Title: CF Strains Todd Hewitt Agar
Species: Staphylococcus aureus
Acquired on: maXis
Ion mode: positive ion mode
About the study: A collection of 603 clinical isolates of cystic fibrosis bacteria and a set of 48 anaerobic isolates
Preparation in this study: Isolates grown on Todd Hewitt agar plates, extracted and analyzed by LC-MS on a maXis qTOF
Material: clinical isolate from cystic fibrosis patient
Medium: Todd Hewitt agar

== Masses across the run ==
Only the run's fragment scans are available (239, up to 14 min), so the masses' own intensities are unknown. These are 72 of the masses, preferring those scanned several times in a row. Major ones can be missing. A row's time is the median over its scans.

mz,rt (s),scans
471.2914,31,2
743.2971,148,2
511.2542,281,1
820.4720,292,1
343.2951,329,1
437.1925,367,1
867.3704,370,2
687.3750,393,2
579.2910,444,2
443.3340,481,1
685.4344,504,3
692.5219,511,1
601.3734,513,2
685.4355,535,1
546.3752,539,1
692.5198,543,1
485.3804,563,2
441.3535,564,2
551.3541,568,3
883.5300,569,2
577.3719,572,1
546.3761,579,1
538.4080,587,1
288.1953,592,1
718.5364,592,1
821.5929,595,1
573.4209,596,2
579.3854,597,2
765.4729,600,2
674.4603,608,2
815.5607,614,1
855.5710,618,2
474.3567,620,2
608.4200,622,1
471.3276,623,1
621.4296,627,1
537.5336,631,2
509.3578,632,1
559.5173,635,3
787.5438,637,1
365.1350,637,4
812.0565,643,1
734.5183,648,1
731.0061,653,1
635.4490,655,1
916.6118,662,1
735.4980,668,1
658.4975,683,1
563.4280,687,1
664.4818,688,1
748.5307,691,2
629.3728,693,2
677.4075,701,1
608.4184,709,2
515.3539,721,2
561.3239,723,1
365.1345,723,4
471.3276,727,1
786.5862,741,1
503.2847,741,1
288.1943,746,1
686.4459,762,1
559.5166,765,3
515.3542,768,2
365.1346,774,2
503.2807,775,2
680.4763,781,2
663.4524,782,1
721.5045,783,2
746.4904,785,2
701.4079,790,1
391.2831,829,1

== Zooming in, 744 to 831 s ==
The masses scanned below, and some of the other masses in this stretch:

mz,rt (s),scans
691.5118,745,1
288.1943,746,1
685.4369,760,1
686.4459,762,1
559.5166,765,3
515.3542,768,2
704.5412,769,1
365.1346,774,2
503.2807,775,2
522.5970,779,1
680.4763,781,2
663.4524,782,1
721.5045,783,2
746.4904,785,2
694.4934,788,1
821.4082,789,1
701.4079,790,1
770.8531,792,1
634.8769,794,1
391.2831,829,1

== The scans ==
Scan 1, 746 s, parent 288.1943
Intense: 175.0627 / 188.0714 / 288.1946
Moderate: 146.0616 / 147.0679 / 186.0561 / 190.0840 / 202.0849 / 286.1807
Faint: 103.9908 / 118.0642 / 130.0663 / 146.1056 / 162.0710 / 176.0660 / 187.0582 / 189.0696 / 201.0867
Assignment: Best ion formula, uncertain: C18H26NO2+. Likely class: Quinolines and derivatives.
Peak formulas, by exact mass:
- 118.0642 C8H8N+
- 188.0714 C11H10NO2+
- 202.0849 C12H12NO2+ (C6H14 lost)
- 288.1946 precursor

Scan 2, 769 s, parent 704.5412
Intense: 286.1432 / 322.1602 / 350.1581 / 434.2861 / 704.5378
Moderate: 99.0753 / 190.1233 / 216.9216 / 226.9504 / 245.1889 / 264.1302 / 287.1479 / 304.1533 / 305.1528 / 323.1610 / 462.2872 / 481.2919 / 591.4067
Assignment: Formula candidates: C42H74NO7+ 0.13. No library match.

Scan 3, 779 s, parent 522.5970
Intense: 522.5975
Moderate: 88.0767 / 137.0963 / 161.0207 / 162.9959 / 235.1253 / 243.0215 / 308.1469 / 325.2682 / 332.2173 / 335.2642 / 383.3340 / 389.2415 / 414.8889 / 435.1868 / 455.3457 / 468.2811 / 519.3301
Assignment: Best ion formula, uncertain: C36H76N+. Some main peaks are unassigned, so the spectrum may be mixed.

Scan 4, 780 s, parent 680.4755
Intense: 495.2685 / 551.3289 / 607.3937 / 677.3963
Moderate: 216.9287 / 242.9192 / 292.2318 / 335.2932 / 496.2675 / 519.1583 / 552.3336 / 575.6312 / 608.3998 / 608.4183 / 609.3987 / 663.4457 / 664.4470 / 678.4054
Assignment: Best ion formula, uncertain: C42H67NO4P+. This scan alone may not settle the call.

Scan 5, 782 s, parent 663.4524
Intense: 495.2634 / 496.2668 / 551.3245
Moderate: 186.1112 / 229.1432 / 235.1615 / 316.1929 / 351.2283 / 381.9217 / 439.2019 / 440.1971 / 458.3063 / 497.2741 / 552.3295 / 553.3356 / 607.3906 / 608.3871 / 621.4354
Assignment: Likely Tris(2,4-di-tert-butylphenyl)phosphate, CC(C)(C)c1ccc(OP(=O)(Oc2ccc(C(C)(C)C)cc2C(C)(C)C)Oc2ccc(C(C)(C)C)cc2C(C)(C)C)c(C(C)(C)C)c1 or a close isomer (C42H63O4P, [M+H]+).
Ranked candidates for C42H63O4P [M+H]+:
- Tris(2,4-di-tert-butylphenyl)phosphate, CC(C)(C)c1ccc(OP(=O)(Oc2ccc(C(C)(C)C)cc2C(C)(C)C)Oc2ccc(C(C)(C)C)cc2C(C)(C)C)c(C(C)(C)C)c1 (0.50)
- tris(3,4-ditert-butylphenyl) phosphate, CC(C)(C)c1ccc(OP(=O)(Oc2ccc(C(C)(C)C)c(C(C)(C)C)c2)Oc2ccc(C(C)(C)C)c(C(C)(C)C)c2)cc1C(C)(C)C (0.04)
- tris(2,5-ditert-butylphenyl) phosphate, CC(C)(C)c1ccc(C(C)(C)C)c(OP(=O)(Oc2cc(C(C)(C)C)ccc2C(C)(C)C)Oc2cc(C(C)(C)C)ccc2C(C)(C)C)c1 (0.03)
- tris(3,5-ditert-butylphenyl) phosphate, CC(C)(C)c1cc(OP(=O)(Oc2cc(C(C)(C)C)cc(C(C)(C)C)c2)Oc2cc(C(C)(C)C)cc(C(C)(C)C)c2)cc(C(C)(C)C)c1 (0.03)
- none of these (0.40)
Peak formulas, by exact mass:
- 439.2019 C26H32O4P+
- 495.2634 C30H40O4P+
- 551.3245 C34H48O4P+
- 607.3906 C38H56O4P+ (C4H8 lost)

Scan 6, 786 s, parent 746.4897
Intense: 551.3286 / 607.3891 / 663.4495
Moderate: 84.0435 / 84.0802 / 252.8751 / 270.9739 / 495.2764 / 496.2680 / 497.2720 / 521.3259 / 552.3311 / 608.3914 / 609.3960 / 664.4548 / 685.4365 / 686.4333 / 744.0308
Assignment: Fragments with one fitting formula: 84.0802 C5H10N+. Often a marker: 84.0802 (lysine or pipecolate immonium); isomers are possible. No confident formula. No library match.

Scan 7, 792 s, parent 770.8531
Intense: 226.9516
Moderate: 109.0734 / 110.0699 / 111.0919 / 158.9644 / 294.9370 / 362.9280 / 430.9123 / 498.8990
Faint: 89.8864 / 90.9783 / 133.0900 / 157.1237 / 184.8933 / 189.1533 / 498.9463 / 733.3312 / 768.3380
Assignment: Likely salt cluster ion. This scan alone may not settle the call.

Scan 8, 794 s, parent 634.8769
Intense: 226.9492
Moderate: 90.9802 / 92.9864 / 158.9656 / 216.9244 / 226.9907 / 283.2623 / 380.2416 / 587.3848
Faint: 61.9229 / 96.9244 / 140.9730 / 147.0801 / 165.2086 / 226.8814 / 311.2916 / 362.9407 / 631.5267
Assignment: Likely salt cluster ion. This scan alone may not settle the call.

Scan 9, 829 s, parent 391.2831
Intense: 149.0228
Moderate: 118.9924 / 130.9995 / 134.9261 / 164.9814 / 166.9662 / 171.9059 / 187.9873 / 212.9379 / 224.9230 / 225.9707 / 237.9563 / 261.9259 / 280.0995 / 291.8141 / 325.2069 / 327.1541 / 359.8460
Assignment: Best ion formula, uncertain: C24H39O4+. Some main peaks are unassigned, so the spectrum may be mixed.

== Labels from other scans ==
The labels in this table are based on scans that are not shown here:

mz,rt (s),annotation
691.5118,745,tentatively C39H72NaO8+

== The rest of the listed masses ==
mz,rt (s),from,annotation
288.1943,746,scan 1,tentatively C18H26NO2+
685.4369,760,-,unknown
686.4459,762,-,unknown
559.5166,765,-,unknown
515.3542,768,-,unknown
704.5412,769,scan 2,unknown
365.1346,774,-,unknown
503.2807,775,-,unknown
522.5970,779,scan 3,tentatively C36H76N+ (the spectrum may be mixed)
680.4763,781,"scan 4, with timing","probably [M+NH4]+ of the molecule that gives 663.4524 (likely Tris(2,4-di-tert-butylphenyl)phosphate or an isomer), usually a lab contaminant"
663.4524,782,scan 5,"likely Tris(2,4-di-tert-butylphenyl)phosphate or an isomer, C42H63O4P [M+H]+, usually a lab contaminant"
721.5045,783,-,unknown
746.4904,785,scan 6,unknown
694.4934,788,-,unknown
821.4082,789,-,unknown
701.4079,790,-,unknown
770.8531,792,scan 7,probably a salt cluster ion
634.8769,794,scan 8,probably a salt cluster ion
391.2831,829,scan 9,tentatively C24H39O4+ (the spectrum may be mixed)

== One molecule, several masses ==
- At 782 s, 2 masses probably come from one molecule, likely Tris(2,4-di-tert-butylphenyl)phosphate or an isomer (C42H63O4P), usually a lab contaminant: 663.4524 [M+H]+ and 680.4763 [M+NH4]+.